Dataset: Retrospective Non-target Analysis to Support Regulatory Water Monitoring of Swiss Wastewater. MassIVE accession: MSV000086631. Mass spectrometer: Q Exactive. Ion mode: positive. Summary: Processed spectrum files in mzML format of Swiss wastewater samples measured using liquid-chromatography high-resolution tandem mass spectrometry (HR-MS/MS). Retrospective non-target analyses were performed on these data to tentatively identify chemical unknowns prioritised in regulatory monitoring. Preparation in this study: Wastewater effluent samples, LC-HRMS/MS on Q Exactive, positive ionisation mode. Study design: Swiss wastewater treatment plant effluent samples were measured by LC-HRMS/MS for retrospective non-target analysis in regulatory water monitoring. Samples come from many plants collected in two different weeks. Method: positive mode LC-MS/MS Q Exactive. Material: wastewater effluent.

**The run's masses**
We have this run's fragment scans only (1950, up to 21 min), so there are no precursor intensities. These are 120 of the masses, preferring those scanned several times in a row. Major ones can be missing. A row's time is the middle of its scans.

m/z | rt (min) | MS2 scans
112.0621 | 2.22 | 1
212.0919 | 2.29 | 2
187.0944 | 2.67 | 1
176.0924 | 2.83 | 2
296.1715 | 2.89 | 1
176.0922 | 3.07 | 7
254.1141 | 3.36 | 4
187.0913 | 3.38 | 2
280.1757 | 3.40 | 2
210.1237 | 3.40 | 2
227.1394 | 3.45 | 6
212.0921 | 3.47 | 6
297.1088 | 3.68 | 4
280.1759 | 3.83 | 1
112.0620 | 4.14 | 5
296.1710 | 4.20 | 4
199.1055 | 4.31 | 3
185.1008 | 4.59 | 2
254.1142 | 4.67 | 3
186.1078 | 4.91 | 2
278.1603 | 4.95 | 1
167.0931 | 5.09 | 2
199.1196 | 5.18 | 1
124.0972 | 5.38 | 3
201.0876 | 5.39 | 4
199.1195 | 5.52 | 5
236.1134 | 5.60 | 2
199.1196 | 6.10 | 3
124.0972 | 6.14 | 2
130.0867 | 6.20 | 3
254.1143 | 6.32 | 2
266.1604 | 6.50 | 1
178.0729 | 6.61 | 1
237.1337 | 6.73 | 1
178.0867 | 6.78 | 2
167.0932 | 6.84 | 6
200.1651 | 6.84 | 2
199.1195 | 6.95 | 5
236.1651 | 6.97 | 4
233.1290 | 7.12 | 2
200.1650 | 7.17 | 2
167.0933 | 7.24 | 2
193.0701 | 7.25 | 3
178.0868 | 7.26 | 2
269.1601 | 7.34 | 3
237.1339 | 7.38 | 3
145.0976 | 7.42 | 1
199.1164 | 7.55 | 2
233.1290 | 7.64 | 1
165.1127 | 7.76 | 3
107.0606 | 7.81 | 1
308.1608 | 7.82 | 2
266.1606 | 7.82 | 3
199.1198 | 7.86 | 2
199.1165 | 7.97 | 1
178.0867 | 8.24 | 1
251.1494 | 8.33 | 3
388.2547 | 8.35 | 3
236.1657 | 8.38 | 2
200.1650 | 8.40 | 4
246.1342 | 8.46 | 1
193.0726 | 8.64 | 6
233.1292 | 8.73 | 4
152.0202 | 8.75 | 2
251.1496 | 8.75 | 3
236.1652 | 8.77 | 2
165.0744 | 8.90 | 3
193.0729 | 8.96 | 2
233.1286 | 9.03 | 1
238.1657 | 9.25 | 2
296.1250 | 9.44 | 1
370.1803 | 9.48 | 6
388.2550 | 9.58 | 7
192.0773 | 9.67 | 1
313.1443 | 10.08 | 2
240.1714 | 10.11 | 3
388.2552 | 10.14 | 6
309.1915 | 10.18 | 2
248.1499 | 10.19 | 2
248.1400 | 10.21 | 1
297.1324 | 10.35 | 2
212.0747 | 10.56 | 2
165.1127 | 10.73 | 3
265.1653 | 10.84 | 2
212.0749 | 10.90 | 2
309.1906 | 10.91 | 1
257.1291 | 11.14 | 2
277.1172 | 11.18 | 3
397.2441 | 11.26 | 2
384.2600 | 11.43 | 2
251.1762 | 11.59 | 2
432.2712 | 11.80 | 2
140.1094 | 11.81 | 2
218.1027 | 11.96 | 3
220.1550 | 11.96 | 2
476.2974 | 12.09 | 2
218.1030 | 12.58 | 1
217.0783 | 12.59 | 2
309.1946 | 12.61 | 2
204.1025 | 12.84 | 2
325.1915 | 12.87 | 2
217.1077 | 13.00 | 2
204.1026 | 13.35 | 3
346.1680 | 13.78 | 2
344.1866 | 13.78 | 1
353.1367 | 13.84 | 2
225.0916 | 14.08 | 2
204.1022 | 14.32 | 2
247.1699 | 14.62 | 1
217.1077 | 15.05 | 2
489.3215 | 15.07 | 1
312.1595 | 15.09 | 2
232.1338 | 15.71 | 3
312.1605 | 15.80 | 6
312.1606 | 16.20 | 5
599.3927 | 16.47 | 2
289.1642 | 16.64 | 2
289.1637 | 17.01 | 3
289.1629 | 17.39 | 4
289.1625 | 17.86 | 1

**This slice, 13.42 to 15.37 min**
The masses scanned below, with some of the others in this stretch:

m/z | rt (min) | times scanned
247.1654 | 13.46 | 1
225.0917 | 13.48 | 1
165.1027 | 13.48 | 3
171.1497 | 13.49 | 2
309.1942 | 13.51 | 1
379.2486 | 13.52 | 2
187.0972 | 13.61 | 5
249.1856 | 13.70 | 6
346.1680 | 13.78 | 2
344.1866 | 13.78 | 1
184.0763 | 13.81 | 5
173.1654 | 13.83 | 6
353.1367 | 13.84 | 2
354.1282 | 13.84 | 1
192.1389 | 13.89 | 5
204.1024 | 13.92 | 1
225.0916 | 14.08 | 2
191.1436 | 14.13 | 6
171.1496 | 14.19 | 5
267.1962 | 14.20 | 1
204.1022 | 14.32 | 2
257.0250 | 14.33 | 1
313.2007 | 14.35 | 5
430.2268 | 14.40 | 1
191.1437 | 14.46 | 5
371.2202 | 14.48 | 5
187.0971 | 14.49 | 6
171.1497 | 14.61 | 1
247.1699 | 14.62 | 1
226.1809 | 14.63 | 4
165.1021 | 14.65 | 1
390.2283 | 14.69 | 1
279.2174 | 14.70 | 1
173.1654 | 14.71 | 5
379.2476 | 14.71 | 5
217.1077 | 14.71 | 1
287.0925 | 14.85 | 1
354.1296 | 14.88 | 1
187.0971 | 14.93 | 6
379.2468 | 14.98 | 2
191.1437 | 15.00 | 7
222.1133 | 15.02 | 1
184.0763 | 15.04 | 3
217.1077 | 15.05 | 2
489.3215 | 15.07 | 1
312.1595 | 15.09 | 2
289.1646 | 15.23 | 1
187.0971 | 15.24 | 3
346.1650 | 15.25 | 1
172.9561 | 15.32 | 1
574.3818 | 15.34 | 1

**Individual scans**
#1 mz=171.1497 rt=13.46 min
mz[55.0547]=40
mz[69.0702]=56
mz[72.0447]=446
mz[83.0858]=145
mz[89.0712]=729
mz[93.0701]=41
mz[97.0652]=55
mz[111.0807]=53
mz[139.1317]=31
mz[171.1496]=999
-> Tentatively 3-Cyclohexyl-1,1-dimethylurea, CN(C)C(=O)NC1CCCCC1 (C9H18N2O, [M+H]+). (p = 0.64).
Ranked candidates for C9H18N2O [M+H]+:
3-Cyclohexyl-1,1-dimethylurea, CN(C)C(=O)NC1CCCCC1, p=0.64
not listed, p=0.36
Assigned peaks:
m/z 171.1496 C9H19N2O+ (precursor)
m/z 111.0807 C7H11O+ (loss of C2H8N2)
m/z 97.0652 C6H9O+ (loss of C3H10N2)
m/z 93.0701 C7H9+
m/z 89.0712 C3H9N2O+ (loss of C6H10)
m/z 83.0858 C6H11+ (loss of C3H8N2O)
m/z 72.0447 C3H6NO+ (loss of C6H13N)
m/z 69.0702 C5H9+ (loss of C4H10N2O)
m/z 55.0547 C4H7+ (loss of C5H12N2O)

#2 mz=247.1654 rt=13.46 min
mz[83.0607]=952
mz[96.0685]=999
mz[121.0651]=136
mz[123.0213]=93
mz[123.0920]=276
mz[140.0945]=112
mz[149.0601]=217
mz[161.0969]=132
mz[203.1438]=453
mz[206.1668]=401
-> Low-mass fragments fit 83.0607 C4H7N2+.

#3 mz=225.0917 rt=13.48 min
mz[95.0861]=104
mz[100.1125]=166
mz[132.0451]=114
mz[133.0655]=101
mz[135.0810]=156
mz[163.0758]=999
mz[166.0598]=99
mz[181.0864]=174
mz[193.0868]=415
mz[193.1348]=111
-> Likely formula C15H12O2 ([M+H]+, ion C15H13O2+).

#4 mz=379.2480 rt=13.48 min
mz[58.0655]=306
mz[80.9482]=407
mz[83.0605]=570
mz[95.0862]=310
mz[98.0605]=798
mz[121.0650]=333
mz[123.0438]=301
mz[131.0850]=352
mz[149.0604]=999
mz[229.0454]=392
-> Low-mass fragments fit 121.0650 C8H9O+, 98.0605 C5H8NO+, 95.0862 C7H11+, 83.0605 C4H7N2+, 58.0655 C3H8N+.

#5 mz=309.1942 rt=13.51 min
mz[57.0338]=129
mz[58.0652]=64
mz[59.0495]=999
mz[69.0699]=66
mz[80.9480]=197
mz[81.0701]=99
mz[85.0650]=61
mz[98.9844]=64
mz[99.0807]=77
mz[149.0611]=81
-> Low-mass fragments fit 99.0807 C6H11O+, 85.0650 C5H9O+, 81.0701 C6H9+, 69.0699 C5H9+, 59.0495 C3H7O+, 58.0652 C3H8N+, 57.0338 C3H5O+.

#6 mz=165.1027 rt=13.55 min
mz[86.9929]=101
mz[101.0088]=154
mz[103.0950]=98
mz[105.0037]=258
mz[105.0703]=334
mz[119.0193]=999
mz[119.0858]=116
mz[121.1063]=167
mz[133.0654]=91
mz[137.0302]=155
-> Tentative composition C9H13N2O+. The call may need more than this one scan.

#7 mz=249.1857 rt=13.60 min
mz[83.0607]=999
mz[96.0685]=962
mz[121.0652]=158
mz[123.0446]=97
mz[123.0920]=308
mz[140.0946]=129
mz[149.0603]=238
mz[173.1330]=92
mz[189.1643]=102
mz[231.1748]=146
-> Ion formula C16H25O2+; adduct and structure open. A better scan would help confirm this.

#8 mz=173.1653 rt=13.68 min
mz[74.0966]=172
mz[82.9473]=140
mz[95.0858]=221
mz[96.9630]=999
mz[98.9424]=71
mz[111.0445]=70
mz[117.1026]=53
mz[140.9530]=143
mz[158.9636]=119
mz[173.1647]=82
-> Likely formula C9H20N2O ([M+H]+, ion C9H21N2O+). Some main peaks are unassigned, so the spectrum may be mixed.

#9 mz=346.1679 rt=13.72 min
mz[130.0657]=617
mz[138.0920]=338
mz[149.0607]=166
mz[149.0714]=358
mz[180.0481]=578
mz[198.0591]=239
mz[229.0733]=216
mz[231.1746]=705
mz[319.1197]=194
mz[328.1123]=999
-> Low-mass fragments fit 138.0920 C8H12NO+, 130.0657 C9H8N+. Possible markers: 130.0657 (indole methylene).

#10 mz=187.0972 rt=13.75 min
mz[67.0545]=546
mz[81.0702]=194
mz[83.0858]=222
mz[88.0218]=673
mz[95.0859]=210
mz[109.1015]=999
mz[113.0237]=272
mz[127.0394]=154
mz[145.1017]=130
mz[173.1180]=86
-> Likely formula C9H14O4 ([M+H]+, ion C9H15O4+). (p = 0.86).
Assigned peaks:
m/z 127.0394 C6H7O3+ (loss of C3H8O)
m/z 113.0237 C5H5O3+ (loss of C4H10O)
m/z 109.1015 C8H13+ (loss of CH2O4)
m/z 95.0859 C7H11+ (loss of C2H4O4)
m/z 83.0858 C6H11+ (loss of C3H4O4)
m/z 81.0702 C6H9+ (loss of C3H6O4)
m/z 67.0545 C5H7+ (loss of C4H8O4)

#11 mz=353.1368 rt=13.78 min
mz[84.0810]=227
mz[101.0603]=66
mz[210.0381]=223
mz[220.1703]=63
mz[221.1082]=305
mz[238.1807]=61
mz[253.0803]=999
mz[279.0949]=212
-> Low-mass fragments fit 101.0603 C5H9O2+, 84.0810 C5H10N+. Possible markers: 84.0810 (lysine or pipecolate immonium).

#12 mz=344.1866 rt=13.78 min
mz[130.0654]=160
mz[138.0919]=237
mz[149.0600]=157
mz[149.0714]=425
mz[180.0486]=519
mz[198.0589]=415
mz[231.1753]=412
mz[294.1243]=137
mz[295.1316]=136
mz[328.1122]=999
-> Low-mass fragments fit 138.0919 C8H12NO+, 130.0654 C9H8N+. Possible markers: 130.0654 (indole methylene).

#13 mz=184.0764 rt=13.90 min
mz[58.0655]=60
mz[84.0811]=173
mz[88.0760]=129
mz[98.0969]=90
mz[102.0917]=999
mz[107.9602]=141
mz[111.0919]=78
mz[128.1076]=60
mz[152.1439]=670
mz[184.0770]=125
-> Low-mass fragments fit 111.0919 C6H11N2+, 88.0760 C4H10NO+, 58.0655 C3H8N+.

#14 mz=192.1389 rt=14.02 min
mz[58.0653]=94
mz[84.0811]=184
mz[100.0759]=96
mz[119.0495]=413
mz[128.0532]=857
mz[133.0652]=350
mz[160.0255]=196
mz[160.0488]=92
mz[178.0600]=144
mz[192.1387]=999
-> Ion formula C12H18NO+; adduct and structure open.

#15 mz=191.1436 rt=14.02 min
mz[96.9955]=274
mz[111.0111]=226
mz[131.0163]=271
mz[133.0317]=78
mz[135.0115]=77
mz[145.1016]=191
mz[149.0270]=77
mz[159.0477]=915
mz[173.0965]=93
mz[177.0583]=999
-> Tentative composition C13H19O+. Some main peaks are unassigned, so the spectrum may be mixed.

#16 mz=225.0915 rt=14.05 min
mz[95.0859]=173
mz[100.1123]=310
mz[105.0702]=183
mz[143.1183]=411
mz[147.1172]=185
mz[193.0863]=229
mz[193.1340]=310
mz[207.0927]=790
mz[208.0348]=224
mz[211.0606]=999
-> Tentative composition C15H13O2+. The call may need more than this one scan. Some main peaks are unassigned, so the spectrum may be mixed.

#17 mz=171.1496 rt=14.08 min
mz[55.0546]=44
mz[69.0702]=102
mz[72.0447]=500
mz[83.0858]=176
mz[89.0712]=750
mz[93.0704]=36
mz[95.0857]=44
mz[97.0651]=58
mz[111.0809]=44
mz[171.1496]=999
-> Tentatively 3-Cyclohexyl-1,1-dimethylurea, CN(C)C(=O)NC1CCCCC1 (C9H18N2O, [M+H]+). (p = 0.60).
Ranked candidates for C9H18N2O [M+H]+:
3-Cyclohexyl-1,1-dimethylurea, CN(C)C(=O)NC1CCCCC1, p=0.60
not listed, p=0.40
Assigned peaks:
m/z 171.1496 C9H19N2O+ (precursor)
m/z 111.0809 C7H11O+ (loss of C2H8N2)
m/z 97.0651 C6H9O+ (loss of C3H10N2)
m/z 95.0857 C7H11+ (loss of C2H8N2O)
m/z 93.0704 C7H9+
m/z 89.0712 C3H9N2O+ (loss of C6H10)
m/z 83.0858 C6H11+ (loss of C3H8N2O)
m/z 72.0447 C3H6NO+ (loss of C6H13N)
m/z 69.0702 C5H9+ (loss of C4H10N2O)
m/z 55.0546 C4H7+ (loss of C5H12N2O)

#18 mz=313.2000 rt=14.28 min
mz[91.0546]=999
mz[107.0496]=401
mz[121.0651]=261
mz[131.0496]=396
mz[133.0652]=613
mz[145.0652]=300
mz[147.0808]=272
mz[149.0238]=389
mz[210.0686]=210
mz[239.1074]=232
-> Low-mass fragments fit 121.0651 C8H9O+, 107.0496 C7H7O+, 91.0546 C7H7+. Possible markers: 91.0546 (benzyl or tropylium).

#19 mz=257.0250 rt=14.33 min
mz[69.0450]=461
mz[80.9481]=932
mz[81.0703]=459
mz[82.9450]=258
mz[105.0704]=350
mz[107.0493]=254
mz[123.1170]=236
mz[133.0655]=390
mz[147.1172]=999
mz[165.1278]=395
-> Low-mass fragments fit 105.0704 C8H9+.

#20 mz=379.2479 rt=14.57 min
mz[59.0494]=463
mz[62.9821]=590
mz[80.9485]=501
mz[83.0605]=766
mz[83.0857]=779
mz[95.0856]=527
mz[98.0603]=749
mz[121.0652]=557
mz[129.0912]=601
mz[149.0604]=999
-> Low-mass fragments fit 129.0912 C7H13O2+, 121.0652 C8H9O+, 98.0603 C5H8NO+, 95.0856 C7H11+, 83.0857 C6H11+, 83.0605 C4H7N2+, 59.0494 C3H7O+.

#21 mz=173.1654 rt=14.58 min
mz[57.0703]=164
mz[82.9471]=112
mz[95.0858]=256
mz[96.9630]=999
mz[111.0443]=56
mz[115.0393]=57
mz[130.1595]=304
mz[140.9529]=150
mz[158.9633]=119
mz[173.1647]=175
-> Likely formula C9H20N2O ([M+H]+, ion C9H21N2O+).

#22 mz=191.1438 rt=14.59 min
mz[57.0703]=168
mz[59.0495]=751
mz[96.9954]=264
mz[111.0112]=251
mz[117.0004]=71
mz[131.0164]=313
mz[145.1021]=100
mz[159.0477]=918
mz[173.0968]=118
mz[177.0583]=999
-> Tentative composition C13H19O+. Some main peaks are unassigned, so the spectrum may be mixed.

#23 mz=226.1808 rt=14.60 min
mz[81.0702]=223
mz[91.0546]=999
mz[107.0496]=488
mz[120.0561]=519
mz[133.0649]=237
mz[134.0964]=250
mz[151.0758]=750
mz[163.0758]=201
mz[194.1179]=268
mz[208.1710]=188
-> Likely formula C13H23NO2 ([M+H]+, ion C13H24NO2+). (p = 0.82).
Assigned peaks:
m/z 208.1710 C13H22NO+ (loss of H2O)
m/z 107.0496 C7H7O+
m/z 91.0546 C7H7+
m/z 81.0702 C6H9+ (loss of C7H15NO2)

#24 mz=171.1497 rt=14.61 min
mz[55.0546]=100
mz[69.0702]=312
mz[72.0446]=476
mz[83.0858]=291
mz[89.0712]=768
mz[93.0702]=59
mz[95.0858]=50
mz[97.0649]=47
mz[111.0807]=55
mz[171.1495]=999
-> Tentatively 3-Cyclohexyl-1,1-dimethylurea, CN(C)C(=O)NC1CCCCC1 (C9H18N2O, [M+H]+). (p = 0.60).
Ranked candidates for C9H18N2O [M+H]+:
3-Cyclohexyl-1,1-dimethylurea, CN(C)C(=O)NC1CCCCC1, p=0.60
not listed, p=0.40
Assigned peaks:
m/z 171.1495 C9H19N2O+ (precursor)
m/z 111.0807 C7H11O+ (loss of C2H8N2)
m/z 97.0649 C6H9O+ (loss of C3H10N2)
m/z 95.0858 C7H11+ (loss of C2H8N2O)
m/z 93.0702 C7H9+
m/z 89.0712 C3H9N2O+ (loss of C6H10)
m/z 83.0858 C6H11+ (loss of C3H8N2O)
m/z 72.0446 C3H6NO+ (loss of C6H13N)
m/z 69.0702 C5H9+ (loss of C4H10N2O)
m/z 55.0546 C4H7+ (loss of C5H12N2O)

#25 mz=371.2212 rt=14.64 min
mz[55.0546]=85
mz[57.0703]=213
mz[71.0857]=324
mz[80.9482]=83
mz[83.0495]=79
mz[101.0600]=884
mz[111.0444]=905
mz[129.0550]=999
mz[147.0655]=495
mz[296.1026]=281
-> Tentative composition C19H27N6O2+. A better scan would help confirm this. (p = 0.60).
Ranked candidates for C19H26N6O2 [M+H]+:
CN(C)NC(=O)Nc1ccc(Cc2ccc(NC(=O)NN(C)C)cc2)cc1, p=0.28
not listed, p=0.72
Assigned peaks:
m/z 111.0444 C6H7O2+
m/z 101.0600 C5H9O2+
m/z 83.0495 C5H7O+
m/z 71.0857 C5H11+
m/z 57.0703 C4H9+
m/z 55.0546 C4H7+

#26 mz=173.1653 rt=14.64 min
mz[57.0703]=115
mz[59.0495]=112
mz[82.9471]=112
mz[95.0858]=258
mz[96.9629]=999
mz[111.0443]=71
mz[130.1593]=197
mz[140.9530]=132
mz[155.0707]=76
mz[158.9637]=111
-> Likely formula C9H20N2O ([M+H]+, ion C9H21N2O+).

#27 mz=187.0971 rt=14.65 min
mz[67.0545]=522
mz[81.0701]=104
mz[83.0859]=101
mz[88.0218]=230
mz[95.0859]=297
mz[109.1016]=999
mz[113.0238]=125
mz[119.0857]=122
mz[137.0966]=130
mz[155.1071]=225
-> Likely formula C9H14O4 ([M+H]+, ion C9H15O4+). (p = 0.87).
Assigned peaks:
m/z 113.0238 C5H5O3+ (loss of C4H10O)
m/z 109.1016 C8H13+ (loss of CH2O4)
m/z 95.0859 C7H11+ (loss of C2H4O4)
m/z 83.0859 C6H11+ (loss of C3H4O4)
m/z 81.0701 C6H9+ (loss of C3H6O4)
m/z 67.0545 C5H7+ (loss of C4H8O4)

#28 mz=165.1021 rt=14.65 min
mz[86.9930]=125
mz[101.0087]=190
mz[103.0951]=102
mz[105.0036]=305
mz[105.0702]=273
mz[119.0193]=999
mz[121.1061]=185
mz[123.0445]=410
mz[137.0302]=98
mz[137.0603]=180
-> Low-mass fragments fit 105.0702 C8H9+.

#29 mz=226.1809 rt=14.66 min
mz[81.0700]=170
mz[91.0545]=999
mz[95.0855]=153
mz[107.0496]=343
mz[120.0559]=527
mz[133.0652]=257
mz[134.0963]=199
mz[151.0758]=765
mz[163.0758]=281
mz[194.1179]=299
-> Likely formula C13H23NO2 ([M+H]+, ion C13H24NO2+).

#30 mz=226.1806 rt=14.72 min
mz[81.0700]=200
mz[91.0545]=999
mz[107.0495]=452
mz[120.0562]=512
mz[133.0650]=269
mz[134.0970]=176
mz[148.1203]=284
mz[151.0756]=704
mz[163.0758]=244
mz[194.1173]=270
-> Likely formula C13H23NO2 ([M+H]+, ion C13H24NO2+).

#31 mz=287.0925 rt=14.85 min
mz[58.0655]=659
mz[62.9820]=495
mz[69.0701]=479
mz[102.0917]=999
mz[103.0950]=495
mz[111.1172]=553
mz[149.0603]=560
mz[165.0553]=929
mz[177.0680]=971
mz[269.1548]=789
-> Low-mass fragments fit 102.0917 C5H12NO+, 69.0701 C5H9+, 58.0655 C3H8N+.

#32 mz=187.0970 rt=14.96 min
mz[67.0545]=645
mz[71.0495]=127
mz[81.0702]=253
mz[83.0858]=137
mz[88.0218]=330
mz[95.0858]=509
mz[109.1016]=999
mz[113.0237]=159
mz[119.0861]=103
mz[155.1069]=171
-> Likely formula C9H14O4 ([M+H]+, ion C9H15O4+). (p = 0.88).
Assigned peaks:
m/z 113.0237 C5H5O3+ (loss of C4H10O)
m/z 109.1016 C8H13+ (loss of CH2O4)
m/z 95.0858 C7H11+ (loss of C2H4O4)
m/z 83.0858 C6H11+ (loss of C3H4O4)
m/z 81.0702 C6H9+ (loss of C3H6O4)
m/z 71.0495 C4H7O+ (loss of C5H8O3)
m/z 67.0545 C5H7+ (loss of C4H8O4)

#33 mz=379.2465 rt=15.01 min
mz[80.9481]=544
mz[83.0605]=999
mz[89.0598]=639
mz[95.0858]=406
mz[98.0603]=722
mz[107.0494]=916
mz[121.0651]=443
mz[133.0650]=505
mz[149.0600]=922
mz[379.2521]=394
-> Low-mass fragments fit 121.0651 C8H9O+, 107.0494 C7H7O+, 98.0603 C5H8NO+, 95.0858 C7H11+, 89.0598 C4H9O2+, 83.0605 C4H7N2+. Possible markers: 89.0598 (polyethylene glycol unit).

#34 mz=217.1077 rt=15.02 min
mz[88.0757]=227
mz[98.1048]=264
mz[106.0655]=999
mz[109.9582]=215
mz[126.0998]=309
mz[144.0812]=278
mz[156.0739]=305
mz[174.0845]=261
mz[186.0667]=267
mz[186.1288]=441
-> Tentative composition C10H17O5+. The call may need more than this one scan. Some main peaks are unassigned, so the spectrum may be mixed.

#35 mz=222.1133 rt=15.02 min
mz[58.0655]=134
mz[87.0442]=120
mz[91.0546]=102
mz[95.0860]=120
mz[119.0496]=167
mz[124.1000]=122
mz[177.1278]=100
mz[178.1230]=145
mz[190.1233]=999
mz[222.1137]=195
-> Tentative composition C12H16NO3+.

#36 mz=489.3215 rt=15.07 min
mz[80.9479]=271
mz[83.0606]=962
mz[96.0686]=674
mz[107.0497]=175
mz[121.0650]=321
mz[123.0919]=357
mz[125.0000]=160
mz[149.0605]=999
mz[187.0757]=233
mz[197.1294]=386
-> Low-mass fragments fit 123.0919 C7H11N2+, 121.0650 C8H9O+, 107.0497 C7H7O+, 83.0606 C4H7N2+.

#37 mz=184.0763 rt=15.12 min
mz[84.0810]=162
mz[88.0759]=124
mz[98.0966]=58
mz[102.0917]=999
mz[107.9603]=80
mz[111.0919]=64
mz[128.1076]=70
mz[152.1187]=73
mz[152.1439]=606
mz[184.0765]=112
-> Low-mass fragments fit 111.0919 C6H11N2+, 88.0759 C4H10NO+.

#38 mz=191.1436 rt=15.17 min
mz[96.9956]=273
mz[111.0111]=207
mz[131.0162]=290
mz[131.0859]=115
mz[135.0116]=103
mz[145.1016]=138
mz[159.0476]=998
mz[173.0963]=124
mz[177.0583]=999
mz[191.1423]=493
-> Tentative composition C13H19O+. Some main peaks are unassigned, so the spectrum may be mixed.

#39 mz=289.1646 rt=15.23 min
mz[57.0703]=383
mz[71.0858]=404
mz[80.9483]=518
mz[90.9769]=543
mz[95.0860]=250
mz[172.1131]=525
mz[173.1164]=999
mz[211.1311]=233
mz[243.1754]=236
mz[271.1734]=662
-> Low-mass fragments fit 95.0860 C7H11+, 71.0858 C5H11+, 57.0703 C4H9+.

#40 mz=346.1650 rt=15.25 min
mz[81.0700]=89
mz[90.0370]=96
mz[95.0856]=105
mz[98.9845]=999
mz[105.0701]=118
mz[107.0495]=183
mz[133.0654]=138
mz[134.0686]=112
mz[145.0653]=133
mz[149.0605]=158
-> Low-mass fragments fit 107.0495 C7H7O+, 105.0701 C8H9+, 95.0856 C7H11+, 81.0700 C6H9+.

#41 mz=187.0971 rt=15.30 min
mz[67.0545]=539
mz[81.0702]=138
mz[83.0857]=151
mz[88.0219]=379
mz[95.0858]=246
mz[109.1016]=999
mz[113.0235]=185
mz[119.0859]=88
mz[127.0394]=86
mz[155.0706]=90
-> Likely formula C9H14O4 ([M+H]+, ion C9H15O4+). (p = 0.88).
Assigned peaks:
m/z 155.0706 C8H11O3+ (loss of CH4O)
m/z 127.0394 C6H7O3+ (loss of C3H8O)
m/z 113.0235 C5H5O3+ (loss of C4H10O)
m/z 109.1016 C8H13+ (loss of CH2O4)
m/z 95.0858 C7H11+ (loss of C2H4O4)
m/z 83.0857 C6H11+ (loss of C3H4O4)
m/z 81.0702 C6H9+ (loss of C3H6O4)
m/z 67.0545 C5H7+ (loss of C4H8O4)

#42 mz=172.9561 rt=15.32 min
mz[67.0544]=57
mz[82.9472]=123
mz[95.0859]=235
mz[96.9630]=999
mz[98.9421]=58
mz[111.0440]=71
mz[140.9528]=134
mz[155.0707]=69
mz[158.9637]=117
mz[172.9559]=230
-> Unknown.

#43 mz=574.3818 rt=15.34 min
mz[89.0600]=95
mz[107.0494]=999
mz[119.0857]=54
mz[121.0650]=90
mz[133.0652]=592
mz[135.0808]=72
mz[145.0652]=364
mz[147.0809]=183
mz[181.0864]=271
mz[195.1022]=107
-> Low-mass fragments fit 135.0808 C9H11O+, 121.0650 C8H9O+, 119.0857 C9H11+, 107.0494 C7H7O+, 89.0600 C4H9O2+. Ranked ion formulas (unconfirmed): C26H56NO12+, score 0.36.

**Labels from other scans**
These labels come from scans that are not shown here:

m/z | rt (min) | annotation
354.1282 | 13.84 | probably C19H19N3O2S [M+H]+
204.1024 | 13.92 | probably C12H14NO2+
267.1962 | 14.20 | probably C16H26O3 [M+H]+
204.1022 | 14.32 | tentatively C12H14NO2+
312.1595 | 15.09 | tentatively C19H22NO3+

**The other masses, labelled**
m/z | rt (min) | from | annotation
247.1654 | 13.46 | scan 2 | unlabelled
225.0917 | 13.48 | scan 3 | probably C15H12O2 [M+H]+
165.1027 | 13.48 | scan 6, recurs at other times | tentatively C9H13N2O+ (perhaps background, or a peak's tail)
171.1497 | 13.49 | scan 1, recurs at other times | tentatively 3-Cyclohexyl-1,1-dimethylurea, C9H18N2O [M+H]+ (perhaps background, or a peak's tail)
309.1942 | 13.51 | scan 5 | unlabelled
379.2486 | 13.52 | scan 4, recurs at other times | unlabelled (perhaps background, or a peak's tail)
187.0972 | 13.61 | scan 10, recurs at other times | probably C9H14O4 [M+H]+ (perhaps background, or a peak's tail)
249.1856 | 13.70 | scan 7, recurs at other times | probably C16H25O2+ (perhaps background, or a peak's tail)
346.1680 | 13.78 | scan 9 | unlabelled
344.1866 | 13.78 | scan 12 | unlabelled
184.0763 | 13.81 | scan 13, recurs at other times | unlabelled (perhaps background, or a peak's tail)
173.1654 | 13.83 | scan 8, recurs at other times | probably C9H20N2O [M+H]+ (the spectrum may be mixed) (perhaps background, or a peak's tail)
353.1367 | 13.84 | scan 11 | unlabelled
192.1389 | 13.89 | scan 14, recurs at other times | probably C12H18NO+ (perhaps background, or a peak's tail)
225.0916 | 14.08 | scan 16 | tentatively C15H13O2+ (the spectrum may be mixed)
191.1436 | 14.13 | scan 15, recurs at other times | tentatively C13H19O+ (the spectrum may be mixed) (perhaps background, or a peak's tail)
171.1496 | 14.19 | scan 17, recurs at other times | tentatively 3-Cyclohexyl-1,1-dimethylurea, C9H18N2O [M+H]+ (perhaps background, or a peak's tail)
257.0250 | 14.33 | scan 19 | unlabelled
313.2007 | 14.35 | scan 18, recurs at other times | unlabelled (perhaps background, or a peak's tail)
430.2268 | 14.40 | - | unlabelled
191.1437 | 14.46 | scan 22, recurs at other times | tentatively C13H19O+ (the spectrum may be mixed) (perhaps background, or a peak's tail)
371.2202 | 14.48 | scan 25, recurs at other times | tentatively C19H27N6O2+ (perhaps background, or a peak's tail)
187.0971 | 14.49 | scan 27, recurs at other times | probably C9H14O4 [M+H]+ (perhaps background, or a peak's tail)
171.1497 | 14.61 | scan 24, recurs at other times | tentatively 3-Cyclohexyl-1,1-dimethylurea, C9H18N2O [M+H]+ (perhaps background, or a peak's tail)
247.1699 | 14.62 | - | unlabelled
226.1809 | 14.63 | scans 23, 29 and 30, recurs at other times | probably C13H23NO2 [M+H]+ (perhaps background, or a peak's tail)
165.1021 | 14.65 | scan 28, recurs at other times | unlabelled (perhaps background, or a peak's tail)
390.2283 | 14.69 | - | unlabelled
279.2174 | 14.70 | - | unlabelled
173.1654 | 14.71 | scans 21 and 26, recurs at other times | probably C9H20N2O [M+H]+ (perhaps background, or a peak's tail)
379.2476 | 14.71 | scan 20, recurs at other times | unlabelled (perhaps background, or a peak's tail)
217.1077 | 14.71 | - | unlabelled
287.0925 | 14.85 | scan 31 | unlabelled
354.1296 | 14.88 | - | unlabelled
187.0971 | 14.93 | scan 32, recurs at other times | probably C9H14O4 [M+H]+ (perhaps background, or a peak's tail)
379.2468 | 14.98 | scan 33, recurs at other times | unlabelled (perhaps background, or a peak's tail)
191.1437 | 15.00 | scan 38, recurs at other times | tentatively C13H19O+ (the spectrum may be mixed) (perhaps background, or a peak's tail)
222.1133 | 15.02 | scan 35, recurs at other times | tentatively C12H16NO3+ (perhaps background, or a peak's tail)
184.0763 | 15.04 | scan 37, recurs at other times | unlabelled (perhaps background, or a peak's tail)
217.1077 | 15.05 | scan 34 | tentatively C10H17O5+ (the spectrum may be mixed)
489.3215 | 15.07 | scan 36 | unlabelled
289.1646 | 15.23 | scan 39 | unlabelled
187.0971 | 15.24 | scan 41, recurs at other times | probably C9H14O4 [M+H]+ (perhaps background, or a peak's tail)
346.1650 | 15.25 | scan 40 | unlabelled
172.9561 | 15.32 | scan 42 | unlabelled
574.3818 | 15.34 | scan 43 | unlabelled